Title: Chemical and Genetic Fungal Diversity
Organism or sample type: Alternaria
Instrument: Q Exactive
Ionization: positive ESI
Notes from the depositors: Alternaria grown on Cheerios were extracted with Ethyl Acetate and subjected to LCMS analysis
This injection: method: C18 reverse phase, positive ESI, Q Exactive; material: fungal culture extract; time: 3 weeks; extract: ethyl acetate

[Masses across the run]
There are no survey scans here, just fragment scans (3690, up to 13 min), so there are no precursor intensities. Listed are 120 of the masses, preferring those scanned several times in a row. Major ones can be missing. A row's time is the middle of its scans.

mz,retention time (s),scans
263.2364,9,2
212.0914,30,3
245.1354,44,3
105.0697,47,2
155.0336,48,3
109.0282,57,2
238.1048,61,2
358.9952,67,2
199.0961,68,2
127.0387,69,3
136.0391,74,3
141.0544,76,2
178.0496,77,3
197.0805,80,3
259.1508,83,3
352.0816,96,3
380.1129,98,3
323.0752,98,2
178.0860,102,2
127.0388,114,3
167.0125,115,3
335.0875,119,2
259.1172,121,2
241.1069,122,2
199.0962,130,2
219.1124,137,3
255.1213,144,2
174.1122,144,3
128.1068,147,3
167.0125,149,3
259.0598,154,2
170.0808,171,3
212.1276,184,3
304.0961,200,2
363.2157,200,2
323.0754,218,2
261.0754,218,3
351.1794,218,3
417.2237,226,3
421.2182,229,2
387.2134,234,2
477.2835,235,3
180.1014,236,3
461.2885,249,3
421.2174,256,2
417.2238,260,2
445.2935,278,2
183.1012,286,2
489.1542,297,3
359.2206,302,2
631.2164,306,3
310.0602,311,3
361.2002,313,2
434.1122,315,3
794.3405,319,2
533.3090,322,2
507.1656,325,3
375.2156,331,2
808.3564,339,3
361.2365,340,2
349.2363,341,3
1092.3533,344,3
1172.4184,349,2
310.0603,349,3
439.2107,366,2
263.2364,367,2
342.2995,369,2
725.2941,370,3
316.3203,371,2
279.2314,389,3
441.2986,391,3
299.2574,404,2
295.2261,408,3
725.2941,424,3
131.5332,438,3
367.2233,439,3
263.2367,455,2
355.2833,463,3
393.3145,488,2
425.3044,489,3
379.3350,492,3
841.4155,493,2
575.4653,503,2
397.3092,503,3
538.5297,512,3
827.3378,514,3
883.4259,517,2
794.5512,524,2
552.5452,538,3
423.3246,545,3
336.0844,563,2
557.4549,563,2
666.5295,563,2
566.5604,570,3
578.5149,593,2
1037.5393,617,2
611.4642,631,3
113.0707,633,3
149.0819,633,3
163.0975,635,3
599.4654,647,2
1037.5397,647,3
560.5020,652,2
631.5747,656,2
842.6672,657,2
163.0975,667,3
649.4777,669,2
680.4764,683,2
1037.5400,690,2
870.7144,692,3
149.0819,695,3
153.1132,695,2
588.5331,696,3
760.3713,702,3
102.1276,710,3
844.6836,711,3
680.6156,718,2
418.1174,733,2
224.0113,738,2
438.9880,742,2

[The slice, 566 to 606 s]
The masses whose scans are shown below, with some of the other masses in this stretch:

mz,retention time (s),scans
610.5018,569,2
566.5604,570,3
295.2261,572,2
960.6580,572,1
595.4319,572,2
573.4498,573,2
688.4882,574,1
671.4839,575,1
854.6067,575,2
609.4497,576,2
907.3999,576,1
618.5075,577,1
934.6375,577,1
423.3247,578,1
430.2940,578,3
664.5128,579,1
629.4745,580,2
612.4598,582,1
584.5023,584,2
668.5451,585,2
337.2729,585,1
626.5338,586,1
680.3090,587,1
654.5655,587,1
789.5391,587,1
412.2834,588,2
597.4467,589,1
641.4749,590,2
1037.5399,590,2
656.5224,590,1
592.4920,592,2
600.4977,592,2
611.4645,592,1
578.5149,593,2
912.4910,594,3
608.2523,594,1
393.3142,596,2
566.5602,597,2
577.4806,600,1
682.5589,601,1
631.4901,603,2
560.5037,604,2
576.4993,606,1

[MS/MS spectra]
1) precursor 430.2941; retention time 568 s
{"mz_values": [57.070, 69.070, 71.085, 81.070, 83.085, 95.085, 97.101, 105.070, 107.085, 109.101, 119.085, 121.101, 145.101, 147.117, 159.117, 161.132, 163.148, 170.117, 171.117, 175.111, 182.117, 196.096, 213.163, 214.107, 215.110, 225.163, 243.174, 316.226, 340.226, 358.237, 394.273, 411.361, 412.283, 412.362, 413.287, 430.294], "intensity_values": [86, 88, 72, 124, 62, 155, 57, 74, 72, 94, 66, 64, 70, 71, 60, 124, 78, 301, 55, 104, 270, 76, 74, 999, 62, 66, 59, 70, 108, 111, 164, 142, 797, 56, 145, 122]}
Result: C26H39NO4, [M+H]+: CCC(C)c1c(O)c(C(=O)C2C3C(C)CC(C)CC3C=CC2C2(C)OC2C)c(O)n1C or an isomer (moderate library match).
Peak formulas, by exact mass: 430.294 precursor; 412.283 C26H38NO3+ (H2O lost); 394.273 C26H36NO2+ (2 H2O lost); 358.237 C22H32NO3+ (C4H8O lost); 340.226 C22H30NO2+ (C4H10O2 lost); 316.226 C20H30NO2+; 243.174 C17H23O+; 225.163 C17H21+; 214.107 C10H16NO4+; 213.163 C16H21+; 196.096 C10H14NO3+; 182.117 C10H16NO2+; 171.117 C13H15+; 170.117 C9H16NO2+; 163.148 C12H19+; 161.132 C12H17+; 159.117 C12H15+; 147.117 C11H15+; 145.101 C11H13+; 119.085 C9H11+; 109.101 C8H13+; 107.085 C8H11+; 105.070 C8H9+; 95.085 C7H11+; 81.070 C6H9+; 69.070 C5H9+; 57.070 C4H9+

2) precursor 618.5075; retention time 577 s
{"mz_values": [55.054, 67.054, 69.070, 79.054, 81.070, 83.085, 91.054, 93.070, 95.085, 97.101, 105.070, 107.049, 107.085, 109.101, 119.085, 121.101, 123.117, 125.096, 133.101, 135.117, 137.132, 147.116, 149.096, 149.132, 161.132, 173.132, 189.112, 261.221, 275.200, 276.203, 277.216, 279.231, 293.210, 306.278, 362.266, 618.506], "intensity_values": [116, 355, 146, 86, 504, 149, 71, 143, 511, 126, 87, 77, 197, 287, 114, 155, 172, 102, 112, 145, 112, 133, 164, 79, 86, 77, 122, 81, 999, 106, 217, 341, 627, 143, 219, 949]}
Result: Ion formula probably C38H68NO5+. This ion alone may not settle the call.
Peak formulas, by exact mass: 618.506 precursor; 306.278 C20H36NO+; 293.210 C18H29O3+; 279.231 C18H31O2+; 277.216 C18H29O2+; 275.200 C18H27O2+; 261.221 C18H29O+; 189.112 C9H17O4+; 173.132 C13H17+; 161.132 C12H17+; 149.132 C11H17+; 149.096 C10H13O+; 147.116 C11H15+; 137.132 C10H17+; 135.117 C10H15+; 133.101 C10H13+; 125.096 C8H13O+; 123.117 C9H15+; 119.085 C9H11+; 109.101 C8H13+; 107.085 C8H11+; 107.049 C7H7O+; 105.070 C8H9+; 97.101 C7H13+; 95.085 C7H11+; 93.070 C7H9+; 91.054 C7H7+; 83.085 C6H11+; 81.070 C6H9+; 79.054 C6H7+; 69.070 C5H9+; 67.054 C5H7+; 55.054 C4H7+

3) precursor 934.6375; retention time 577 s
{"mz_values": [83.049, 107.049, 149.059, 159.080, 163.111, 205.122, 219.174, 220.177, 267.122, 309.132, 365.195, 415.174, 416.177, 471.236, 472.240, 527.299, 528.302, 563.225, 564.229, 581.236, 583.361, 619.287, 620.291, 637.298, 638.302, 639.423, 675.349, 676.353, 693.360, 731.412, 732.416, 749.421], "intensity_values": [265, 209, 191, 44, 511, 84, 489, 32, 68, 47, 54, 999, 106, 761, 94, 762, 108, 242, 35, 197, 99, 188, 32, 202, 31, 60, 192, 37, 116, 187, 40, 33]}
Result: [M+NH4]+ of C56H84O10, probably CC(C)(C)c1cc(CCC(=O)OCC(CO)(COC(=O)CCc2cc(C(C)(C)C)c(O)c(C(C)(C)C)c2)COC(=O)CCc2cc(C(C)(C)C)c(O)c(C(C)(C)C)c2)cc(C(C)(C)C)c1O.
Peak formulas, by exact mass: 693.360 C40H53O10+; 639.423 C39H59O7+; 637.298 C36H45O10+; 583.361 C35H51O7+; 581.236 C32H37O10+; 527.299 C31H43O7+; 471.236 C27H35O7+; 415.174 C23H27O7+; 365.195 C20H29O6+; 309.132 C16H21O6+; 267.122 C14H19O5+; 219.174 C15H23O+ (*Cc1cc(C(C)(C)C)c(O)c(C(C)(C)C)c1); 205.122 C13H17O2+; 163.111 C11H15O+; 159.080 C11H11O+; 149.059 C9H9O2+; 107.049 C7H7O+ hydroxybenzyl; 83.049 C5H7O+
Ranked candidates for C56H84O10 [M+NH4]+: CC(C)(C)c1cc(CCC(=O)OCC(CO)(COC(=O)CCc2cc(C(C)(C)C)c(O)c(C(C)(C)C)c2)COC(=O)CCc2cc(C(C)(C)C)c(O)c(C(C)(C)C)c2)cc(C(C)(C)C)c1O: 0.75; none of these: 0.25

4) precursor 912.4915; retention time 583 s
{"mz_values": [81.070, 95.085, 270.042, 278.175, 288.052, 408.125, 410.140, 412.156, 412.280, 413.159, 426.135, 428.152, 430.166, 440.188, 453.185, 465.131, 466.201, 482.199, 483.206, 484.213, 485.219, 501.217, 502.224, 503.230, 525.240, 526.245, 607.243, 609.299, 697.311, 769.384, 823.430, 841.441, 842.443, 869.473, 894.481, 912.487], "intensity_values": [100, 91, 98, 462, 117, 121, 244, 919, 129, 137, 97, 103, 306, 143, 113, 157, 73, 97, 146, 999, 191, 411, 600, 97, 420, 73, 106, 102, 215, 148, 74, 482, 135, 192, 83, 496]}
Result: Fragments with one fitting formula: 95.085 C7H11+, 81.070 C6H9+.

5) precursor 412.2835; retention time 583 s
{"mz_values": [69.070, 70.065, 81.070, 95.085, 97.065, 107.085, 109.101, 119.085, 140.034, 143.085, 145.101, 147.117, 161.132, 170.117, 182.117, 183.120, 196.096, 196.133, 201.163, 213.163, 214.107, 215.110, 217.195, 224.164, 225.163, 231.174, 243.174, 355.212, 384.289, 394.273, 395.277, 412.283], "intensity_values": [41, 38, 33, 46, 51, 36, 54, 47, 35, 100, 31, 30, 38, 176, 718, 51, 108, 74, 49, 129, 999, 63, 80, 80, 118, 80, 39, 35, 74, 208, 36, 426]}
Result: Ion formula C26H38NO3+; adduct and structure open.
Peak formulas, by exact mass: 412.283 precursor; 394.273 C26H36NO2+ (H2O lost); 384.289 C25H38NO2+ (CO lost); 231.174 C16H23O+; 225.163 C17H21+; 224.164 C13H22NO2+; 217.195 C16H25+; 213.163 C16H21+; 201.163 C15H21+; 196.133 C11H18NO2+; 196.096 C10H14NO3+; 182.117 C10H16NO2+; 170.117 C9H16NO2+; 143.085 C11H11+; 119.085 C9H11+; 109.101 C8H13+; 97.065 C6H9O+; 95.085 C7H11+; 69.070 C5H9+

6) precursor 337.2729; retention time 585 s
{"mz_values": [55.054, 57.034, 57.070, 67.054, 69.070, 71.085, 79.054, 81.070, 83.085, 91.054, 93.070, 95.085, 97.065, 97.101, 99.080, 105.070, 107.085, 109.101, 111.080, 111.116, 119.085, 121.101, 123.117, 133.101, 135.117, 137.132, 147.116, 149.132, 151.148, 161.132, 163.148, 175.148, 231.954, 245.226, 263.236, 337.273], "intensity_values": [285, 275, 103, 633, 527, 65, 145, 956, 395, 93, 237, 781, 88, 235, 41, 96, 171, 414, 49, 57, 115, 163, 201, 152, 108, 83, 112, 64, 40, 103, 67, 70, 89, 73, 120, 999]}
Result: Ion formula C21H37O3+; adduct and structure open. Possibly formed in the source.
Peak formulas, by exact mass: 337.273 precursor; 263.236 C18H31O+ (C3H6O2 lost); 245.226 C18H29+ (C3H8O3 lost); 175.148 C13H19+; 163.148 C12H19+; 161.132 C12H17+; 151.148 C11H19+; 149.132 C11H17+; 147.116 C11H15+; 137.132 C10H17+; 135.117 C10H15+; 133.101 C10H13+; 123.117 C9H15+; 119.085 C9H11+; 111.116 C8H15+; 111.080 C7H11O+; 109.101 C8H13+; 107.085 C8H11+; 105.070 C8H9+; 99.080 C6H11O+; 97.101 C7H13+; 97.065 C6H9O+; 95.085 C7H11+; 93.070 C7H9+; 91.054 C7H7+; 83.085 C6H11+; 81.070 C6H9+; 79.054 C6H7+; 71.085 C5H11+; 69.070 C5H9+; 67.054 C5H7+; 57.070 C4H9+; 57.034 C3H5O+; 55.054 C4H7+

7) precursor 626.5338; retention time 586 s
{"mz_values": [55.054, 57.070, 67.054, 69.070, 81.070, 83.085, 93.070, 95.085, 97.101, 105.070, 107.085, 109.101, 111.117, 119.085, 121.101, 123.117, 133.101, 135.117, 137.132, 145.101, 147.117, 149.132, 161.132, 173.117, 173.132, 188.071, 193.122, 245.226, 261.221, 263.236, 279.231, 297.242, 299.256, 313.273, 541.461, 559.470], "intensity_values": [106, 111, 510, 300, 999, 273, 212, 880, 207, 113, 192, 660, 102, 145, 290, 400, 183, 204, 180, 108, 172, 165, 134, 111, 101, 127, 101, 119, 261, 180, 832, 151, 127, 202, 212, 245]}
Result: Likely formula C37H68O6 ([M+NH4]+, ion C37H72NO6+).
Peak formulas, by exact mass: 559.470 C36H63O4+; 541.461 C36H61O3+; 313.273 C19H37O3+; 297.242 C18H33O3+; 279.231 C18H31O2+; 263.236 C18H31O+; 261.221 C18H29O+; 245.226 C18H29+; 193.122 C12H17O2+; 188.071 C11H10NO2+; 173.132 C13H17+; 173.117 C9H17O3+; 161.132 C12H17+; 149.132 C11H17+; 147.117 C11H15+; 145.101 C11H13+; 137.132 C10H17+; 135.117 C10H15+; 133.101 C10H13+; 123.117 C9H15+; 119.085 C9H11+; 111.117 C8H15+; 109.101 C8H13+; 107.085 C8H11+; 105.070 C8H9+; 97.101 C7H13+; 95.085 C7H11+; 93.070 C7H9+; 83.085 C6H11+; 81.070 C6H9+; 69.070 C5H9+; 67.054 C5H7+; 57.070 C4H9+; 55.054 C4H7+

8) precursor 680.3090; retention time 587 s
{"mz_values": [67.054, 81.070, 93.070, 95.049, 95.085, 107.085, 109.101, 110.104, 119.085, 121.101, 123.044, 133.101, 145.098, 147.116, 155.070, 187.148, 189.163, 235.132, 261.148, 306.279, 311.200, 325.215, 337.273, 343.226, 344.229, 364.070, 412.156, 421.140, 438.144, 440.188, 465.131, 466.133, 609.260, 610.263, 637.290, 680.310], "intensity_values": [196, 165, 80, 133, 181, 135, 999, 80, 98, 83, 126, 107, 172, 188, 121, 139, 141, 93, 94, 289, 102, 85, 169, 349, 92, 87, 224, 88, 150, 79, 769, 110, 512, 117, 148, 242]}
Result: Fragments with one fitting formula: 155.070 C8H11O3+, 147.116 C11H15+, 133.101 C10H13+, 123.044 C7H7O2+, 119.085 C9H11+, 109.101 C8H13+, 107.085 C8H11+, 95.085 C7H11+, 95.049 C6H7O+, 93.070 C7H9+, 81.070 C6H9+, 67.054 C5H7+. Tentative formulas, best first: C30H50NO16+, score 0.16.

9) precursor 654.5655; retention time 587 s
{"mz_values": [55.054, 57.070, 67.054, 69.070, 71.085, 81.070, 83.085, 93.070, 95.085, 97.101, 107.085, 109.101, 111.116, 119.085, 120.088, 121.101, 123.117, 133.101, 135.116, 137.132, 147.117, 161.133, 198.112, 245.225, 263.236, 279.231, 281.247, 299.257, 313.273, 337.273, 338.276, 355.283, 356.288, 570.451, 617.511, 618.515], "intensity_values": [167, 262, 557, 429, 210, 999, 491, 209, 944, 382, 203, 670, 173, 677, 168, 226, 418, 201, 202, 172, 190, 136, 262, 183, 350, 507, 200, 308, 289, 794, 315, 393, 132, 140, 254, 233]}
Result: Ion formula C39H76NO6+; adduct and structure open.
Peak formulas, by exact mass: 355.283 C21H39O4+; 337.273 C21H37O3+; 313.273 C19H37O3+; 299.257 C18H35O3+; 281.247 C18H33O2+; 279.231 C18H31O2+; 263.236 C18H31O+; 245.225 C18H29+; 198.112 C10H16NO3+; 161.133 C12H17+; 147.117 C11H15+; 137.132 C10H17+; 135.116 C10H15+; 133.101 C10H13+; 123.117 C9H15+; 119.085 C9H11+; 111.116 C8H15+; 109.101 C8H13+; 107.085 C8H11+; 97.101 C7H13+; 95.085 C7H11+; 93.070 C7H9+; 83.085 C6H11+; 81.070 C6H9+; 71.085 C5H11+; 69.070 C5H9+; 67.054 C5H7+; 57.070 C4H9+; 55.054 C4H7+

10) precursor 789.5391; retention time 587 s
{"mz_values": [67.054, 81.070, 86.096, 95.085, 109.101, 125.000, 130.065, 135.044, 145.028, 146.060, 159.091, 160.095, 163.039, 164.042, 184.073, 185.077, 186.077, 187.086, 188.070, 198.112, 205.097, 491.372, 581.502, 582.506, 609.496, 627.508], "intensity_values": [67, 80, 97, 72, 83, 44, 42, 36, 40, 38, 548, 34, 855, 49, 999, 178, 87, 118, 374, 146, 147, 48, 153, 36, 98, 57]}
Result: Fragments with one fitting formula: 159.091 C10H11N2+, 109.101 C8H13+, 95.085 C7H11+, 86.096 C5H12N+, 81.070 C6H9+, 67.054 C5H7+. Possible markers: 159.091 (tryptophan immonium).

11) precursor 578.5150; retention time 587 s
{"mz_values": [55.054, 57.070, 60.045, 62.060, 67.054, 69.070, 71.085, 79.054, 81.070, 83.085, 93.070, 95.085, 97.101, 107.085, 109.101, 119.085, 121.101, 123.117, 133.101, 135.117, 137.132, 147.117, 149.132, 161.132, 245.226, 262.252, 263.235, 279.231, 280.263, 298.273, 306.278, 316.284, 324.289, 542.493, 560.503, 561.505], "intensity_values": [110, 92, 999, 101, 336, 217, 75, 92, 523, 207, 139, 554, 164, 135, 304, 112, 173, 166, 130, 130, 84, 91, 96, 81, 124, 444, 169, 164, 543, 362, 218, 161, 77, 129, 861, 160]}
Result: Likely formula C36H67NO4 ([M+H]+, ion C36H68NO4+).
Peak formulas, by exact mass: 560.503 C36H66NO3+ (H2O lost); 542.493 C36H64NO2+ (2 H2O lost); 324.289 C20H38NO2+; 316.284 C18H38NO3+; 306.278 C20H36NO+; 298.273 C18H36NO2+; 280.263 C18H34NO+; 279.231 C18H31O2+; 262.252 C18H32N+; 245.226 C18H29+; 161.132 C12H17+; 149.132 C11H17+; 147.117 C11H15+; 137.132 C10H17+; 135.117 C10H15+; 133.101 C10H13+; 123.117 C9H15+; 119.085 C9H11+; 109.101 C8H13+; 107.085 C8H11+; 97.101 C7H13+; 95.085 C7H11+; 93.070 C7H9+; 83.085 C6H11+; 81.070 C6H9+; 79.054 C6H7+; 71.085 C5H11+; 69.070 C5H9+; 67.054 C5H7+; 62.060 C2H8NO+; 60.045 C2H6NO+; 57.070 C4H9+; 55.054 C4H7+

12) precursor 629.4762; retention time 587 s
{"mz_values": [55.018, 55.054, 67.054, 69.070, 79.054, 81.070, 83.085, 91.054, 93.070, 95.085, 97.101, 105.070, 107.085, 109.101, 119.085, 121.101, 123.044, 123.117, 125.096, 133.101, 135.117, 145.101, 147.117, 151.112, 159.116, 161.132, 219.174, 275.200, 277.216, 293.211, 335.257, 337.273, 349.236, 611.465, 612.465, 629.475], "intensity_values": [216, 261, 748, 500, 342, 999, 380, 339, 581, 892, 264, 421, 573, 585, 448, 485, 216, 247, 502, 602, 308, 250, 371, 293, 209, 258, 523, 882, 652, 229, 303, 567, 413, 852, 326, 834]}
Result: Ion formula C39H65O6+; adduct and structure open. This scan alone may not settle the call.
Peak formulas, by exact mass: 629.475 precursor; 611.465 C39H63O5+ (H2O lost); 349.236 C21H33O4+; 337.273 C21H37O3+; 335.257 C21H35O3+; 293.211 C18H29O3+; 277.216 C18H29O2+; 275.200 C18H27O2+; 219.174 C15H23O+; 161.132 C12H17+; 159.116 C12H15+; 151.112 C10H15O+; 147.117 C11H15+; 145.101 C11H13+; 135.117 C10H15+; 133.101 C10H13+; 125.096 C8H13O+; 123.117 C9H15+; 123.044 C7H7O2+; 119.085 C9H11+; 109.101 C8H13+; 107.085 C8H11+; 105.070 C8H9+; 97.101 C7H13+; 95.085 C7H11+; 93.070 C7H9+; 91.054 C7H7+; 83.085 C6H11+; 81.070 C6H9+; 79.054 C6H7+; 69.070 C5H9+; 67.054 C5H7+; 55.054 C4H7+; 55.018 C3H3O+

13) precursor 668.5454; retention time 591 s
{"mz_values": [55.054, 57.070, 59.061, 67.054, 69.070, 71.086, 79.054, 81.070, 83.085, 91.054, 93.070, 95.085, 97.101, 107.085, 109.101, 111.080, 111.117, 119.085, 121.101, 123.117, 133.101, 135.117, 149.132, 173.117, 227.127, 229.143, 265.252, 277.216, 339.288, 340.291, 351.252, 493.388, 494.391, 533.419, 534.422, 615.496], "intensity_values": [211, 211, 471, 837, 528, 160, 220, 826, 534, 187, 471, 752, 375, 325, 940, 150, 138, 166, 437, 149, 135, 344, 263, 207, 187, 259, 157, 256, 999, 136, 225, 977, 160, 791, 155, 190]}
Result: Ion formula probably C39H74NO7+.
Peak formulas, by exact mass: 615.496 C39H67O5+ (2 H2O + NH3 lost); 493.388 C30H53O5+; 351.252 C21H35O4+; 339.288 C21H39O3+; 277.216 C18H29O2+; 265.252 C18H33O+; 229.143 C12H21O4+; 227.127 C12H19O4+; 173.117 C9H17O3+; 149.132 C11H17+; 135.117 C10H15+; 133.101 C10H13+; 123.117 C9H15+; 119.085 C9H11+; 111.117 C8H15+; 111.080 C7H11O+; 109.101 C8H13+; 107.085 C8H11+; 97.101 C7H13+; 95.085 C7H11+; 93.070 C7H9+; 91.054 C7H7+; 83.085 C6H11+; 81.070 C6H9+; 79.054 C6H7+; 71.086 C5H11+; 69.070 C5H9+; 67.054 C5H7+; 57.070 C4H9+; 55.054 C4H7+

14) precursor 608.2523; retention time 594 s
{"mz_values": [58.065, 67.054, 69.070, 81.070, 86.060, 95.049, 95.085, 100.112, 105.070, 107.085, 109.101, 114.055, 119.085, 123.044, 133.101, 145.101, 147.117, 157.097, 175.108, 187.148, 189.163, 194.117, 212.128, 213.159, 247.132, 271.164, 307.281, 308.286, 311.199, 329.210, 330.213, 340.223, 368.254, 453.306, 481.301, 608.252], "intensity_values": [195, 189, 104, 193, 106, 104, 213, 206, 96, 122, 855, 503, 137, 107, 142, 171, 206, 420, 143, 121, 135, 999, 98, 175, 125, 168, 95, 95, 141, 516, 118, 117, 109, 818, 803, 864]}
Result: Fragments with one fitting formula: 157.097 C7H13N2O2+, 147.117 C11H15+, 145.101 C11H13+, 133.101 C10H13+, 123.044 C7H7O2+, 119.085 C9H11+, 114.055 C5H8NO2+, 109.101 C8H13+, 107.085 C8H11+, 105.070 C8H9+, 100.112 C6H14N+, 95.085 C7H11+, 95.049 C6H7O+, 86.060 C4H8NO+, 81.070 C6H9+, 69.070 C5H9+, 67.054 C5H7+, 58.065 C3H8N+.

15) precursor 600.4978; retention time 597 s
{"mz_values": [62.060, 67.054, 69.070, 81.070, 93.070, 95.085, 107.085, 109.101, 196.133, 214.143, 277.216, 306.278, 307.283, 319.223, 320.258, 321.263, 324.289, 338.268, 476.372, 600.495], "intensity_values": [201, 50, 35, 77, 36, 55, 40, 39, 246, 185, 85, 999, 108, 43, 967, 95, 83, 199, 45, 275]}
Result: Elutes with scan 11, and together they fit one molecule, C36H67NO4, as [M+H]+ there and [M+Na]+ here. Going by this scan only: Ion formula probably C38H66NO4+. This ion alone may not settle the call.
Peak formulas, by exact mass: 600.495 precursor; 476.372 C29H50NO4+; 338.268 C20H36NO3+; 324.289 C20H38NO2+; 320.258 C20H34NO2+; 306.278 C20H36NO+; 277.216 C18H29O2+; 214.143 C11H20NO3+; 196.133 C11H18NO2+; 107.085 C8H11+; 95.085 C7H11+; 81.070 C6H9+; 67.054 C5H7+; 62.060 C2H8NO+

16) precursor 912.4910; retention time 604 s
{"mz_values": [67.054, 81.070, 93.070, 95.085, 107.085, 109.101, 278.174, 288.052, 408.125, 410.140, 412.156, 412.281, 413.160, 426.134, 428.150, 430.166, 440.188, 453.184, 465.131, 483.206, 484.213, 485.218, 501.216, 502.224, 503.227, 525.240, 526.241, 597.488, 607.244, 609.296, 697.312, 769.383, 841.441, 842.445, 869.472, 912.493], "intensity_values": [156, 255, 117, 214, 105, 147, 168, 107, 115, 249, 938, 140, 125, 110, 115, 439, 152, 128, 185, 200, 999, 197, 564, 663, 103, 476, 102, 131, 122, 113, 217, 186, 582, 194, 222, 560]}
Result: Ion formula probably C46H74NO17+. This ion alone may not settle the call.
Peak formulas, by exact mass: 912.493 precursor; 697.312 C30H51NO17+•; 609.296 C24H49O17+; 597.488 C39H65O4+; 525.240 C22H39NO13+•; 501.216 C20H37O14+; 483.206 C20H35O13+; 453.184 C33H25O2+; 426.134 C26H20NO5+; 412.281 C23H40O6+•; 410.140 C16H26O12+•; 408.125 C16H24O12+•; 278.174 C16H24NO3+; 109.101 C8H13+; 107.085 C8H11+; 95.085 C7H11+; 93.070 C7H9+; 81.070 C6H9+; 67.054 C5H7+

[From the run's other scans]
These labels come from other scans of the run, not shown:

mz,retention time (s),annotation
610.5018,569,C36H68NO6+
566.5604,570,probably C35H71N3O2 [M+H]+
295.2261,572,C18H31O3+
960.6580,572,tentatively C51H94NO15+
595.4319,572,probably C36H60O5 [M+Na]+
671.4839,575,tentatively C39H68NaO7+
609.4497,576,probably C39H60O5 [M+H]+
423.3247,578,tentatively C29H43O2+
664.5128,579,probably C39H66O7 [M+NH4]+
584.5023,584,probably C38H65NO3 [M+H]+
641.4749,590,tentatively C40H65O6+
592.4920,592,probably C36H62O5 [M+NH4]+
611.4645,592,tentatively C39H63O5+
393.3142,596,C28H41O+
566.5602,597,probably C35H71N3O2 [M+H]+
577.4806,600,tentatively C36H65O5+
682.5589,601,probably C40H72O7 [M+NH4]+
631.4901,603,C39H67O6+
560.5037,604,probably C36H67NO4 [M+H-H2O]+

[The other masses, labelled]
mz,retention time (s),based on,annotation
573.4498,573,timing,probably [M+H]+ of the molecule that gives 595.4319 (C36H60O5)
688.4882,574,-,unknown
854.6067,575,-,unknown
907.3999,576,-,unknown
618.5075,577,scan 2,tentatively C38H68NO5+
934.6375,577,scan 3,"likely CC(C)(C)c1cc(CCC(=O)OCC(CO)(COC(=O)CCc2cc(C(C)(C)C)c(O)c(C(C)(C)C)c2)COC(=O)CCc2cc(C(C)(C)C)c(O)c(C(C)(C)C)c2)cc(C(C)(C)C)c1O, C56H84O10 [M+NH4]+, usually a lab contaminant"
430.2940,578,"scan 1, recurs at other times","tentatively CCC(C)c1c(O)c(C(=O)C2C3C(C)CC(C)CC3C=CC2C2(C)OC2C)c(O)n1C or an isomer, C26H39NO4 [M+H]+ (perhaps background, or a peak's tail)"
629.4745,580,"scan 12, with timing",probably [M+H-H2O]+ of the molecule that gives 664.5128 (C39H66O7)
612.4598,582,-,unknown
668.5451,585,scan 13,tentatively C39H74NO7+
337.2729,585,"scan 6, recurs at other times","C21H37O3+ (perhaps background, or a peak's tail)"
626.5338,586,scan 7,probably C37H68O6 [M+NH4]+
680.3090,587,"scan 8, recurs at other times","unknown (perhaps background, or a peak's tail)"
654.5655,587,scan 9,C39H76NO6+
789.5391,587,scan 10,unknown
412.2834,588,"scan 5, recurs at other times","C26H38NO3+ (perhaps background, or a peak's tail)"
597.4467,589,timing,probably [M+Na]+ of the molecule that gives 592.4920 (C36H62O5)
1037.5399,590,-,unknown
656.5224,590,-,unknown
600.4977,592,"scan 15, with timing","tentatively C38H66NO4+, though it may just be [M+Na]+ of the molecule that gives 578.5149 (C36H67NO4)"
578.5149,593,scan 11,probably C36H67NO4 [M+H]+
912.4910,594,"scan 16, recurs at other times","tentatively C46H74NO17+ (perhaps background, or a peak's tail)"
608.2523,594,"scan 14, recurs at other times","unknown (perhaps background, or a peak's tail)"
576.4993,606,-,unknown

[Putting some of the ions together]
- At 572 s, 2 masses probably come from one molecule, C36H60O5: 595.4319 [M+Na]+ and 573.4498 [M+H]+.
- At 579 s, 2 masses probably come from one molecule, C39H66O7: 664.5128 [M+NH4]+ and 629.4745 [M+H-H2O]+.
- At 592 s, 2 masses probably come from one molecule, C36H62O5: 592.4920 [M+NH4]+ and 597.4467 [M+Na]+.